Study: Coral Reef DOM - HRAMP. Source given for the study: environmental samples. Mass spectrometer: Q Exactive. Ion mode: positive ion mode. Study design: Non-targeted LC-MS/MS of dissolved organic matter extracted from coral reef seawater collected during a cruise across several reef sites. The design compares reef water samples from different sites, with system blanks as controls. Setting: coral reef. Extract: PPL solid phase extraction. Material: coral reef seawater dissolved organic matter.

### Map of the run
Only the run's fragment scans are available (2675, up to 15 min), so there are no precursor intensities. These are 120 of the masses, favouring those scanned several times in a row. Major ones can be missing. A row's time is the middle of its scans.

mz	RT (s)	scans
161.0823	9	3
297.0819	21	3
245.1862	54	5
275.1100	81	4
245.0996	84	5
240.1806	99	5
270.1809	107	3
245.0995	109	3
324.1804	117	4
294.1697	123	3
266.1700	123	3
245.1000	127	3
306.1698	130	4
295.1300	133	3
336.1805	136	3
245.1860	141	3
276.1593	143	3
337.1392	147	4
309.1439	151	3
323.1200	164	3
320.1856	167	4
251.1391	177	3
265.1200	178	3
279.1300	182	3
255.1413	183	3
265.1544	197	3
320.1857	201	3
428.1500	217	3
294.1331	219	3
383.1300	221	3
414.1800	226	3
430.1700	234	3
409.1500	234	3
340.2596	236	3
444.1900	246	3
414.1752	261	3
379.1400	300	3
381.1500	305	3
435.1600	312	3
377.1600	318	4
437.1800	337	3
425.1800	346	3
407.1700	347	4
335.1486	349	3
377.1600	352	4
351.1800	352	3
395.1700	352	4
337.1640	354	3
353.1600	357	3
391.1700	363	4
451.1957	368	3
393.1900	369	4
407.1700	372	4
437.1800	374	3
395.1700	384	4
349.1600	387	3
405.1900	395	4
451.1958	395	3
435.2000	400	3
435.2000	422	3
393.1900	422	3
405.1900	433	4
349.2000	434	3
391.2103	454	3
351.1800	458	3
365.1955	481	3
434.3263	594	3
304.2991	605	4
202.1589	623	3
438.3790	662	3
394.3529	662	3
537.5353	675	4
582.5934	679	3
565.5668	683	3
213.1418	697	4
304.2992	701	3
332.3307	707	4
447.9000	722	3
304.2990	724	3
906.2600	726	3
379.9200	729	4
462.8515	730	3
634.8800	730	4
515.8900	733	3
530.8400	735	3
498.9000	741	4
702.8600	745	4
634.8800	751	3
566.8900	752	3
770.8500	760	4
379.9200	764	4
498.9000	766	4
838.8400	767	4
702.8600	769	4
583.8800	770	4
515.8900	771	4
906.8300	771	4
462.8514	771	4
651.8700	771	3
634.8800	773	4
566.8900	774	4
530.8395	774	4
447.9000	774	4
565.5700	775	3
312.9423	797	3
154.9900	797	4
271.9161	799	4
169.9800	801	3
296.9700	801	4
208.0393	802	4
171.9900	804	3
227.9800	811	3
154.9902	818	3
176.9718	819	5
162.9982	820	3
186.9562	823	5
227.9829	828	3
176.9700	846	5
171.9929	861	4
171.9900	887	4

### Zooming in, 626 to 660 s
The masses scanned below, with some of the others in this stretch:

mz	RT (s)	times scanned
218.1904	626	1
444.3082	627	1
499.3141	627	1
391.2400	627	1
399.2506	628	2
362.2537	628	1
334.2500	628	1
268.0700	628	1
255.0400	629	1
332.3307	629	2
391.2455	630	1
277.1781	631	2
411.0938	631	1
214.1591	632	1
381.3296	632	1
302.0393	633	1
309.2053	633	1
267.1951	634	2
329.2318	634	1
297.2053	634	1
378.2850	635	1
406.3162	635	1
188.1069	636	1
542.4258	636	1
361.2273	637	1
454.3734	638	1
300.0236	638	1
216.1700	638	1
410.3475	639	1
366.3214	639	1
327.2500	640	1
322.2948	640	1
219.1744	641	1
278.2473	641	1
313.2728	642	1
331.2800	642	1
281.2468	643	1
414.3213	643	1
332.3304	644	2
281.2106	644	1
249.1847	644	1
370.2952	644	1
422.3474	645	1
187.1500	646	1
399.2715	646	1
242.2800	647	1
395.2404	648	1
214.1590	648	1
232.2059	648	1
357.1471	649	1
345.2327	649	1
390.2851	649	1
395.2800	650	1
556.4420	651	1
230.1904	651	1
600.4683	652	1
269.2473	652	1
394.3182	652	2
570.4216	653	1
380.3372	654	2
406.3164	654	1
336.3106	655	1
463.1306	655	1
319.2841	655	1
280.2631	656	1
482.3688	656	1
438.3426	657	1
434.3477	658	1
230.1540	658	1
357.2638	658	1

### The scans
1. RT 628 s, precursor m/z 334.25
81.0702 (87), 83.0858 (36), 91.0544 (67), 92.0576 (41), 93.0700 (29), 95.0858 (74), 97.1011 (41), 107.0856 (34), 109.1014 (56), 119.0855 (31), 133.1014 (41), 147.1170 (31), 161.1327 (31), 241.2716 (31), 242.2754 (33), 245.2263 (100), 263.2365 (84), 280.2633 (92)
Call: By mass alone: 161.1327 C12H17+, 147.1170 C11H15+, 133.1014 C10H13+, 119.0855 C9H11+, 109.1014 C8H13+, 107.0856 C8H11+, 97.1011 C7H13+, 95.0858 C7H11+, 93.0700 C7H9+, 91.0544 C7H7+, 83.0858 C6H11+, 81.0702 C6H9+. Often a marker: 91.0544 (benzyl or tropylium); isomers are possible.

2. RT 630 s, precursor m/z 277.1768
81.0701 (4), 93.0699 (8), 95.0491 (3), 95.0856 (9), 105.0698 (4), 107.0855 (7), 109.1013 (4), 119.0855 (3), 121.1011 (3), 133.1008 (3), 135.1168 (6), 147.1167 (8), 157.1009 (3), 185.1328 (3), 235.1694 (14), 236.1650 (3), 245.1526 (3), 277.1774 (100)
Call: By mass alone: 135.1168 C10H15+, 121.1011 C9H13+, 109.1013 C8H13+, 107.0855 C8H11+, 95.0856 C7H11+, 95.0491 C6H7O+, 93.0699 C7H9+, 81.0701 C6H9+.

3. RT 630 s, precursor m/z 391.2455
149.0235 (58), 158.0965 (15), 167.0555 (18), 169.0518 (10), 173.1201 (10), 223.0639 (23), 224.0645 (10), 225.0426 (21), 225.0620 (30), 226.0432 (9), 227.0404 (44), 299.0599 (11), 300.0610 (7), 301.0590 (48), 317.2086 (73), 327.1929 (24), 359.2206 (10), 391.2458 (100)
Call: By mass alone: 158.0965 C11H12N+.

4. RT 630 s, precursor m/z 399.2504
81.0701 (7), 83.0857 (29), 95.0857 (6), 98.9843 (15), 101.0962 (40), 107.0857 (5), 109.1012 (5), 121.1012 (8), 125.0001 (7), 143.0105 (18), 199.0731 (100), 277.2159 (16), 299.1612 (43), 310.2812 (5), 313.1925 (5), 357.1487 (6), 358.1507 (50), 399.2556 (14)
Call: By mass alone: 121.1012 C9H13+, 109.1012 C8H13+, 101.0962 C6H13O+, 95.0857 C7H11+, 83.0857 C6H11+, 81.0701 C6H9+.

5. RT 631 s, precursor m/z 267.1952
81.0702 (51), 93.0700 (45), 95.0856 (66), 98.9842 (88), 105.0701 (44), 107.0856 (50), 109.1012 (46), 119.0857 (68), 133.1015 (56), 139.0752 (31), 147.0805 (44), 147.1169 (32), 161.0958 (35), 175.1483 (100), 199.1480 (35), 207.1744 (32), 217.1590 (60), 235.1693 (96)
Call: By mass alone: 147.1169 C11H15+, 133.1015 C10H13+, 119.0857 C9H11+, 109.1012 C8H13+, 107.0856 C8H11+, 105.0701 C8H9+, 95.0856 C7H11+, 93.0700 C7H9+, 81.0702 C6H9+.

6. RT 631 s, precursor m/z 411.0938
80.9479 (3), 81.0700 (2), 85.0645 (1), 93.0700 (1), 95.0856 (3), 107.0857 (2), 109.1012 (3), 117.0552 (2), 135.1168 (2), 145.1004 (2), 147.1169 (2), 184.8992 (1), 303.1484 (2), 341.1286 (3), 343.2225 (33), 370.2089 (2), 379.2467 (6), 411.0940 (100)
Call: By mass alone: 147.1169 C11H15+, 135.1168 C10H15+, 117.0552 C5H9O3+, 109.1012 C8H13+, 107.0857 C8H11+, 95.0856 C7H11+, 81.0700 C6H9+.

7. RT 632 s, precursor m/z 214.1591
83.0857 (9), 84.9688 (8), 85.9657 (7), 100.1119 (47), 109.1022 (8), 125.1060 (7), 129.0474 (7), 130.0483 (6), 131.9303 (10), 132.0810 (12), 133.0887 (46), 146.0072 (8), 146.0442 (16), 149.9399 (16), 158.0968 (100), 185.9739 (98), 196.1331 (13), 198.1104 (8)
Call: By mass alone: 158.0968 C11H12N+, 132.0810 C9H10N+, 83.0857 C6H11+.

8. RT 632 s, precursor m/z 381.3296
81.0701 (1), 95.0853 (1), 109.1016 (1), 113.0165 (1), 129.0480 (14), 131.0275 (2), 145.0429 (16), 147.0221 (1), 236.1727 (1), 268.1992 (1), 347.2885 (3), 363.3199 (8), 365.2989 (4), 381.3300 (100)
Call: By mass alone: 95.0853 C7H11+, 81.0701 C6H9+.

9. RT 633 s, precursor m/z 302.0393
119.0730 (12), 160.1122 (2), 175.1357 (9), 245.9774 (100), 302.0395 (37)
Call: No annotation.

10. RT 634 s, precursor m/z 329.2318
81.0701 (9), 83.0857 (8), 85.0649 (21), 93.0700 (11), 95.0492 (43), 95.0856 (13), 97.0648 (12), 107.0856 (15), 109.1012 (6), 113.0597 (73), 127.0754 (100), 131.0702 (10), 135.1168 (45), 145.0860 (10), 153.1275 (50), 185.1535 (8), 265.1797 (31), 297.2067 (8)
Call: By mass alone: 153.1275 C10H17O+, 145.0860 C7H13O3+, 135.1168 C10H15+, 131.0702 C6H11O3+, 127.0754 C7H11O2+, 113.0597 C6H9O2+, 109.1012 C8H13+, 107.0856 C8H11+, 97.0648 C6H9O+, 95.0856 C7H11+, 95.0492 C6H7O+, 93.0700 C7H9+, 85.0649 C5H9O+, 83.0857 C6H11+, 81.0701 C6H9+.

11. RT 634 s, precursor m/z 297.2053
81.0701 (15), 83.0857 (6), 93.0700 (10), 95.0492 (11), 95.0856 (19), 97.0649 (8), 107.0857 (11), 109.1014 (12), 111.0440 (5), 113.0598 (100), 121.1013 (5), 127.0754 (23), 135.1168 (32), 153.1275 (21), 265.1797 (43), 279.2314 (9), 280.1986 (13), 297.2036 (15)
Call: By mass alone: 153.1275 C10H17O+, 135.1168 C10H15+, 127.0754 C7H11O2+, 121.1013 C9H13+, 113.0598 C6H9O2+, 109.1014 C8H13+, 107.0857 C8H11+, 97.0649 C6H9O+, 95.0856 C7H11+, 95.0492 C6H7O+, 93.0700 C7H9+, 83.0857 C6H11+, 81.0701 C6H9+.

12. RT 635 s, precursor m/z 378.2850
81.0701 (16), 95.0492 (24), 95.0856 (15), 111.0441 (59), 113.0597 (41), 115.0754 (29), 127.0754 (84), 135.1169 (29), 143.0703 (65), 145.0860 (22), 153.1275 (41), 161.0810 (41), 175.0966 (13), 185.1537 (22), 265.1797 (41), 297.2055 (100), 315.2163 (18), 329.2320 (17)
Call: By mass alone: 161.0810 C7H13O4+, 153.1275 C10H17O+, 145.0860 C7H13O3+, 143.0703 C7H11O3+, 135.1169 C10H15+, 127.0754 C7H11O2+, 115.0754 C6H11O2+, 113.0597 C6H9O2+, 111.0441 C6H7O2+, 95.0856 C7H11+, 95.0492 C6H7O+, 81.0701 C6H9+.

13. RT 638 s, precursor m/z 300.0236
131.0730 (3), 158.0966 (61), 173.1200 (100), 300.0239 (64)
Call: Not annotated.

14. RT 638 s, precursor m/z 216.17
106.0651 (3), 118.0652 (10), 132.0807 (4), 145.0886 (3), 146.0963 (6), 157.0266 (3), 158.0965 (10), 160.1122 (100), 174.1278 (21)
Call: No confident match or formula.

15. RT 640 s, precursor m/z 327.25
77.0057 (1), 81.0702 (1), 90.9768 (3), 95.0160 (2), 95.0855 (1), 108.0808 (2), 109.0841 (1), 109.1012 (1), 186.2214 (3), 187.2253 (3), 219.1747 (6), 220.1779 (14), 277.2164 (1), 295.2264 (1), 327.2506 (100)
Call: By mass alone: 109.1012 C8H13+, 108.0808 C7H10N+, 95.0855 C7H11+, 81.0702 C6H9+.

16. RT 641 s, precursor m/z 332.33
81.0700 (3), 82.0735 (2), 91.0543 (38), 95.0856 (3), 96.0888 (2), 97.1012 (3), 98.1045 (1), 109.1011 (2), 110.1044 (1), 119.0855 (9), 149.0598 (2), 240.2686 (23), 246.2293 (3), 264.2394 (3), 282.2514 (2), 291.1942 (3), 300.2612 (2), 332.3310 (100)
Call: By mass alone: 119.0855 C9H11+, 97.1012 C7H13+, 95.0856 C7H11+, 91.0543 C7H7+, 81.0700 C6H9+. Often a marker: 91.0543 (benzyl or tropylium); isomers are possible.

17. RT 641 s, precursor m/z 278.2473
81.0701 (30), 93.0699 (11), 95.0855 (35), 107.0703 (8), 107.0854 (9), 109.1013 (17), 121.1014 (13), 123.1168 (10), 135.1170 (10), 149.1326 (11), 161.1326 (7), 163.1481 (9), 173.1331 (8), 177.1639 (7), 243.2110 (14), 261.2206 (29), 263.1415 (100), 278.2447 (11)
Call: By mass alone: 163.1481 C12H19+, 161.1326 C12H17+, 149.1326 C11H17+, 135.1170 C10H15+, 123.1168 C9H15+, 121.1014 C9H13+, 109.1013 C8H13+, 107.0854 C8H11+, 95.0855 C7H11+, 93.0699 C7H9+, 81.0701 C6H9+.

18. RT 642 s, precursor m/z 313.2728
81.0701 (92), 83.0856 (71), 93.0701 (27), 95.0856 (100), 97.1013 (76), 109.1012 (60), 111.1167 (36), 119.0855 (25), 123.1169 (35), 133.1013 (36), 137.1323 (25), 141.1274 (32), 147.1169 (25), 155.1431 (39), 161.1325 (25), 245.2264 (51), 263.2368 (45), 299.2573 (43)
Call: By mass alone: 155.1431 C10H19O+, 141.1274 C9H17O+, 137.1323 C10H17+, 123.1169 C9H15+, 111.1167 C8H15+, 109.1012 C8H13+, 97.1013 C7H13+, 95.0856 C7H11+, 93.0701 C7H9+, 83.0856 C6H11+, 81.0701 C6H9+. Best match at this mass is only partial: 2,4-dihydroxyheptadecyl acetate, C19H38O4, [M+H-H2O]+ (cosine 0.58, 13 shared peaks).

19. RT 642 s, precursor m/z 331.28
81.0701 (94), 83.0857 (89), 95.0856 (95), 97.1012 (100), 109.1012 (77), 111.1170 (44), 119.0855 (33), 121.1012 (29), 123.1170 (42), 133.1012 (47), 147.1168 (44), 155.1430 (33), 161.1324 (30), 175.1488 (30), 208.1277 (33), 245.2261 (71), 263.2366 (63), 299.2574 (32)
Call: By mass alone: 123.1170 C9H15+, 121.1012 C9H13+, 119.0855 C9H11+, 111.1170 C8H15+, 109.1012 C8H13+, 97.1012 C7H13+, 95.0856 C7H11+, 83.0857 C6H11+, 81.0701 C6H9+.

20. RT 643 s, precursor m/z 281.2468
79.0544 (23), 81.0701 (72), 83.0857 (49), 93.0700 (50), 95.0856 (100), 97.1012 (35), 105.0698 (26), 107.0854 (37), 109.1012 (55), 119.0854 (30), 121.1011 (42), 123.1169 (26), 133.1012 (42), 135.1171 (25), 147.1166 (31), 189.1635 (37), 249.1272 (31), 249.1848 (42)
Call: C18H32O2, [M+H]+: FA 18:2 or an isomer (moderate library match). Alternative with the same formula: Chaulmoogric Acid.
Annotated peaks: m/z 79.0544 C6H7+; m/z 81.0701 C6H9+; m/z 83.0857 C6H11+ loss of C12H22O2; m/z 93.0700 C7H9+ loss of C11H24O2; m/z 95.0856 C7H11+ loss of C11H22O2; m/z 97.1012 C7H13+ loss of C11H20O2; m/z 105.0698 C8H9+; m/z 107.0854 C8H11+ loss of C10H22O2; m/z 109.1012 C8H13+ loss of C10H20O2; m/z 119.0854 C9H11+; m/z 121.1011 C9H13+ loss of C9H20O2; m/z 123.1169 C9H15+ loss of C9H18O2; m/z 133.1012 C10H13+; m/z 135.1171 C10H15+ loss of C8H18O2; m/z 147.1166 C11H15+

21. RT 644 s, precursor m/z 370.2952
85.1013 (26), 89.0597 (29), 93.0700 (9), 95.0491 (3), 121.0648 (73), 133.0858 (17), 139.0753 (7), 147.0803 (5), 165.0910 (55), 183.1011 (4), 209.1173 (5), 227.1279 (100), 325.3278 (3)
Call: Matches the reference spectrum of MG 18:3: C21H36O4, ion [M+NH4]+. The chain is known only by its carbons and double bonds.
Annotated peaks: m/z 85.1013 C6H13+; m/z 93.0700 C7H9+; m/z 95.0491 C6H7O+; m/z 121.0648 C8H9O+; m/z 139.0753 C8H11O2+; m/z 147.0803 C10H11O+; m/z 165.0910 C10H13O2+; m/z 183.1011 C10H15O3+ loss of C11H25NO; m/z 227.1279 C12H19O4+ loss of C9H21N

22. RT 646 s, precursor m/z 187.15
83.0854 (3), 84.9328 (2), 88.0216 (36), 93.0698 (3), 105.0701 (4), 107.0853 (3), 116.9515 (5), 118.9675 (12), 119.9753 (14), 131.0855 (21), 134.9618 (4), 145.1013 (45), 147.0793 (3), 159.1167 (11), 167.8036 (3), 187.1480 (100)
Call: By mass alone: 159.1167 C12H15+, 145.1013 C11H13+, 131.0855 C10H11+, 105.0701 C8H9+, 93.0698 C7H9+, 83.0854 C6H11+.

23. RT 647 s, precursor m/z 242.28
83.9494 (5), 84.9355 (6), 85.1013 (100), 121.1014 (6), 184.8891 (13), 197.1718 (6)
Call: No confident match or formula.

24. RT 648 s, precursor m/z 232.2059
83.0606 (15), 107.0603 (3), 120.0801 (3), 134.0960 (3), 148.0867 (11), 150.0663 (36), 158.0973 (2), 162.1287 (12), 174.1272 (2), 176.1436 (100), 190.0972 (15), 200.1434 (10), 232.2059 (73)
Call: No confident match or formula.

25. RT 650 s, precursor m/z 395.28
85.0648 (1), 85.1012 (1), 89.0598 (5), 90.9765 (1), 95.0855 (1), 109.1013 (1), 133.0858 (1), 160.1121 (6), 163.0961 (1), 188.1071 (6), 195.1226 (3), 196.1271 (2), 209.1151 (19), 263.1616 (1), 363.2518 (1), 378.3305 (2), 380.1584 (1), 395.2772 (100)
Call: By mass alone: 160.1121 C11H14N+, 133.0858 C6H13O3+, 89.0598 C4H9O2+, 85.1012 C6H13+, 85.0648 C5H9O+. Often a marker: 89.0598 (polyethylene glycol unit); isomers are possible.

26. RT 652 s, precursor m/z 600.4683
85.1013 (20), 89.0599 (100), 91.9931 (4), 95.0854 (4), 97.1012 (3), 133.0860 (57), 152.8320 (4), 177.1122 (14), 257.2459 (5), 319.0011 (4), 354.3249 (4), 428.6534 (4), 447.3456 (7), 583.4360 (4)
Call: C30H62O10, [M+NH4]+: Polidocanol or an isomer (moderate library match). C(COCCOCCOCCOCCOCCCCCCCCCCCC)OCCOCCOCCOCCO The spectrum does not place double bonds or branches.
Annotated peaks: m/z 85.1013 C6H13+; m/z 89.0599 C4H9O2+; m/z 133.0860 C6H13O3+; m/z 177.1122 C8H17O4+

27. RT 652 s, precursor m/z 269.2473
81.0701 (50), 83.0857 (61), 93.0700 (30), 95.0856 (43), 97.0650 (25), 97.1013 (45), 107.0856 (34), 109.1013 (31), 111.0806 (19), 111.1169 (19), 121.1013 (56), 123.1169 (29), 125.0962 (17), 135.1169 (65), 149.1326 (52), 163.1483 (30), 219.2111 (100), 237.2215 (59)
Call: Lipid FA 16:1 methyl ester (C17H32O2, [M+H]+), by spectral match.
Annotated peaks: m/z 81.0701 C6H9+ loss of C11H24O2; m/z 83.0857 C6H11+ loss of C11H22O2; m/z 93.0700 C7H9+; m/z 95.0856 C7H11+ loss of C10H22O2; m/z 97.0650 C6H9O+ loss of C11H24O; m/z 97.1013 C7H13+ loss of C10H20O2; m/z 107.0856 C8H11+; m/z 109.1013 C8H13+ loss of C9H20O2; m/z 111.0806 C7H11O+ loss of C10H22O; m/z 111.1169 C8H15+ loss of C9H18O2; m/z 121.1013 C9H13+; m/z 123.1169 C9H15+ loss of C8H18O2; m/z 125.0962 C8H13O+ loss of C9H20O; m/z 135.1169 C10H15+; m/z 219.2111 C16H27+; m/z 237.2215 C16H29O+ loss of CH4O

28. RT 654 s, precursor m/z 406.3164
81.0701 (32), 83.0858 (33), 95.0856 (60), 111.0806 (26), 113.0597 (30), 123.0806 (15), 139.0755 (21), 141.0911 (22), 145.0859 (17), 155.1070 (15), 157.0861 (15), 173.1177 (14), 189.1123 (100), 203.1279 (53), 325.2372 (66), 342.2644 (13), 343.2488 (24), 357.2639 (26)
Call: By mass alone: 173.1177 C9H17O3+, 157.0861 C8H13O3+, 155.1070 C9H15O2+, 145.0859 C7H13O3+, 141.0911 C8H13O2+, 123.0806 C8H11O+, 113.0597 C6H9O2+, 111.0806 C7H11O+, 95.0856 C7H11+, 83.0858 C6H11+, 81.0701 C6H9+.

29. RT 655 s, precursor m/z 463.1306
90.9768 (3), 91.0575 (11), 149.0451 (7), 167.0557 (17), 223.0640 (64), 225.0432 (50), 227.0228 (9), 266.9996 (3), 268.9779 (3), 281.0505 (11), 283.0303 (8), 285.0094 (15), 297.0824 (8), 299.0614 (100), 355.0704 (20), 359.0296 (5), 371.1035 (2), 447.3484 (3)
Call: [M+H-2H2O]+ of C23H25F3N2O5S; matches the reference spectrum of CC1CN(c2ccc(OC(F)(F)F)cc2)CC(C)N1S(=O)(=O)c1cccc2c1CC(C(=O)O)C2.
Annotated peaks: m/z 91.0575 C4H11S+; m/z 281.0505 C16H11NO2S+•; m/z 299.0614 C16H13NO3S+•; m/z 359.0296 C17H9F2N2O3S+ loss of C6H13F

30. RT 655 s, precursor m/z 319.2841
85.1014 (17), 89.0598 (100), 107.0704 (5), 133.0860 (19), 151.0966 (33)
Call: [M+H]+, C18H38O4, CCCCCCCCCCCCOCCOCCOCCO, Triethylene Glycol Monododecyl Ether [level 2] Chain, branch and double-bond positions are not determined.
Annotated peaks: m/z 85.1014 C6H13+; m/z 107.0704 C4H11O3+; m/z 151.0966 C6H15O4+ loss of C12H24

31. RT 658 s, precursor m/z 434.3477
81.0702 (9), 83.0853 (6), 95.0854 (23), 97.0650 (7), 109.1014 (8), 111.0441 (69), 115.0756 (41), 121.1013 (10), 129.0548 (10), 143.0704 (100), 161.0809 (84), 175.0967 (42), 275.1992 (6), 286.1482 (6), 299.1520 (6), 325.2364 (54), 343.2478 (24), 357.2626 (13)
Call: By mass alone: 161.0809 C7H13O4+, 143.0704 C7H11O3+, 129.0548 C6H9O3+, 121.1013 C9H13+, 115.0756 C6H11O2+, 111.0441 C6H7O2+, 109.1014 C8H13+, 97.0650 C6H9O+, 95.0854 C7H11+, 83.0853 C6H11+, 81.0702 C6H9+.

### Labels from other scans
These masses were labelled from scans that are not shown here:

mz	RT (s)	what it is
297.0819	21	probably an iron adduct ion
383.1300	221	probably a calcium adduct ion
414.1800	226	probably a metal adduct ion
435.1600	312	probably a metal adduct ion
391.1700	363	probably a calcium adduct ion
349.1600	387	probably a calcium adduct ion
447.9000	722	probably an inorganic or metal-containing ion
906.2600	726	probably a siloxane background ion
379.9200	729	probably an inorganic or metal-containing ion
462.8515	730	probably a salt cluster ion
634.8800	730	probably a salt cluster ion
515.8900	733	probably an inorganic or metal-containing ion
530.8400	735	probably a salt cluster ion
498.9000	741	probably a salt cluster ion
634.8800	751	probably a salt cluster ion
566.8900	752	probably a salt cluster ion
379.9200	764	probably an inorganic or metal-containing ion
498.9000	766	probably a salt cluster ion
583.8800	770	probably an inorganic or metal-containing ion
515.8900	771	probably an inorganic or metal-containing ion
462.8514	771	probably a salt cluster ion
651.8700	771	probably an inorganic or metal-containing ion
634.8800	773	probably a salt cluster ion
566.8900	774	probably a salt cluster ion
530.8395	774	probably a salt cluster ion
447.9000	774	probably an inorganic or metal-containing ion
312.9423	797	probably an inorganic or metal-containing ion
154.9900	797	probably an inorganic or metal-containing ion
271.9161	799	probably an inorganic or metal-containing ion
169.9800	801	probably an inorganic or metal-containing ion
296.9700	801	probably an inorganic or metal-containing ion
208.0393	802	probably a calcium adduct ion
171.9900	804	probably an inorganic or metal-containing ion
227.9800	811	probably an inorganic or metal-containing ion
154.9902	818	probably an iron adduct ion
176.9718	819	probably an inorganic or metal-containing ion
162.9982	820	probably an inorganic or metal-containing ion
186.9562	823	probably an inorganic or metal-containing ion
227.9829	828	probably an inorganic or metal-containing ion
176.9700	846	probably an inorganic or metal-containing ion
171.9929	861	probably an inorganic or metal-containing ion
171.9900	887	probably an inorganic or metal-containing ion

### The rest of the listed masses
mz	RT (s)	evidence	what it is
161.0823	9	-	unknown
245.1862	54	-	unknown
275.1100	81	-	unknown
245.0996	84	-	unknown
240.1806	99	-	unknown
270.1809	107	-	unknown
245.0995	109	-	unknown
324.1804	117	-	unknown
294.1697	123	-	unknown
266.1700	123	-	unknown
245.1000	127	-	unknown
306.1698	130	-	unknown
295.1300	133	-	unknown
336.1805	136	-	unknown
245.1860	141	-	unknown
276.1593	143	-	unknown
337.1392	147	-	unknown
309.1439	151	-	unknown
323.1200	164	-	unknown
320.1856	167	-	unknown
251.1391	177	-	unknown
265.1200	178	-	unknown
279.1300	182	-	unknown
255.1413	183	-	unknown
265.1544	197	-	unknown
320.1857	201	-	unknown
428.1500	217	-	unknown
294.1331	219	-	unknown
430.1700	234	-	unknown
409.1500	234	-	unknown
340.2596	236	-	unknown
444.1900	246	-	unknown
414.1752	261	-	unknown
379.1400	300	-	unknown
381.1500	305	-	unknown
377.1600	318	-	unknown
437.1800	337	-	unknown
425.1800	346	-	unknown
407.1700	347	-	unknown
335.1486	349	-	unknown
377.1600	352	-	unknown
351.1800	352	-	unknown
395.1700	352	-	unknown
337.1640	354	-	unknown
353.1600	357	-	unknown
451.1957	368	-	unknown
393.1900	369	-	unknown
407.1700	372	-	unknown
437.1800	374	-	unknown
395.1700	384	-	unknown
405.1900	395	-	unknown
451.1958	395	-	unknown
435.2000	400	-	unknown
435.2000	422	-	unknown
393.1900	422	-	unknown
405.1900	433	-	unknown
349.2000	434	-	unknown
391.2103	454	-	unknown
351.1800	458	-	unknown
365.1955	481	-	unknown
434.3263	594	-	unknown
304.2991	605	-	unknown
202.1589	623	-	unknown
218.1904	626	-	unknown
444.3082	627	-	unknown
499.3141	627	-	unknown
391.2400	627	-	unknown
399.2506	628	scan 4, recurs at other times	unknown (perhaps background, or a peak's tail)
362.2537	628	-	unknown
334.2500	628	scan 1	unknown
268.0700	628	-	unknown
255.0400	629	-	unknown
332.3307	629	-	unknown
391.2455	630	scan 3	unknown
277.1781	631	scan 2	unknown
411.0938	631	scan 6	unknown
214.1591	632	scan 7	unknown
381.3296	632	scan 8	unknown
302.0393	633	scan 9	unknown
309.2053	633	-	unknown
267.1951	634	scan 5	unknown
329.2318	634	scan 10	unknown
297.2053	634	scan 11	unknown
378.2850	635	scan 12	unknown
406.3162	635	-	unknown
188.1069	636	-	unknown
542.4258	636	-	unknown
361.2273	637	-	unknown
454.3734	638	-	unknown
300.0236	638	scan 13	unknown
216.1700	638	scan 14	unknown
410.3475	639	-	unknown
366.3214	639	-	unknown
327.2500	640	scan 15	unknown
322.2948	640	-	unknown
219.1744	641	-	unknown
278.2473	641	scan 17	unknown
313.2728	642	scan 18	unknown
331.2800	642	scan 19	unknown
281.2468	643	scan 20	tentatively FA 18:2 or an isomer, C18H32O2 [M+H]+
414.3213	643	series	likely an ethoxylated polymer, one of a series with steps of C2H4O
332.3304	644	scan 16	unknown
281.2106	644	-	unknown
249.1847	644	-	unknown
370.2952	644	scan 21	putatively MG 18:3, C21H36O4 [M+NH4]+, though it lies in a PEG-type series
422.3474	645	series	likely an ethoxylated polymer, one of a series with steps of C2H4O
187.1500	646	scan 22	unknown
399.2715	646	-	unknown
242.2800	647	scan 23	unknown
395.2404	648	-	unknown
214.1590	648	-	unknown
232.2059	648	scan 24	unknown
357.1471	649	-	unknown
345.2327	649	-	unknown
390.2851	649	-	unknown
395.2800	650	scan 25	unknown
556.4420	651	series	likely an ethoxylated polymer, one of a series with steps of C2H4O
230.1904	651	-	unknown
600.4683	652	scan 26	tentatively Polidocanol or an isomer, C30H62O10 [M+NH4]+, usually a lab contaminant
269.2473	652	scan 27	putatively FA 16:1 methyl ester, C17H32O2 [M+H]+
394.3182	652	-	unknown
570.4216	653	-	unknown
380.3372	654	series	likely an ethoxylated polymer, one of a series with steps of C2H4O
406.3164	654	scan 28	unknown
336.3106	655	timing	probably [M+NH4]+ of the molecule that gives 319.2841 (putatively Triethylene Glycol Monododecyl Ether or an isomer), usually a lab contaminant
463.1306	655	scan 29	putatively CC1CN(c2ccc(OC(F)(F)F)cc2)CC(C)N1S(=O)(=O)c1cccc2c1CC(C(=O)O)C2, C23H25F3N2O5S [M+H-2H2O]+
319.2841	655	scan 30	putatively Triethylene Glycol Monododecyl Ether or an isomer, C18H38O4 [M+H]+, usually a lab contaminant
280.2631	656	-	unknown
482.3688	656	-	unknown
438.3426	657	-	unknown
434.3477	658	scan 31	unknown
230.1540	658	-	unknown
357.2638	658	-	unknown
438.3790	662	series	likely an ethoxylated polymer, one of a series with steps of C2H4O
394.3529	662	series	likely an ethoxylated polymer, one of a series with steps of C2H4O
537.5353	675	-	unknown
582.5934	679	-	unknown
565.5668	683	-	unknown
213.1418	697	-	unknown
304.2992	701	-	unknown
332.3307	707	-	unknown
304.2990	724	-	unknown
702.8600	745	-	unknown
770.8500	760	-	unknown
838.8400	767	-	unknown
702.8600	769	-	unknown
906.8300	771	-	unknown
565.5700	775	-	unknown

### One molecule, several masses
- At 655 s, 2 masses probably come from one molecule, putatively Triethylene Glycol Monododecyl Ether or an isomer (C18H38O4), usually a lab contaminant: 319.2841 [M+H]+ and 336.3106 [M+NH4]+.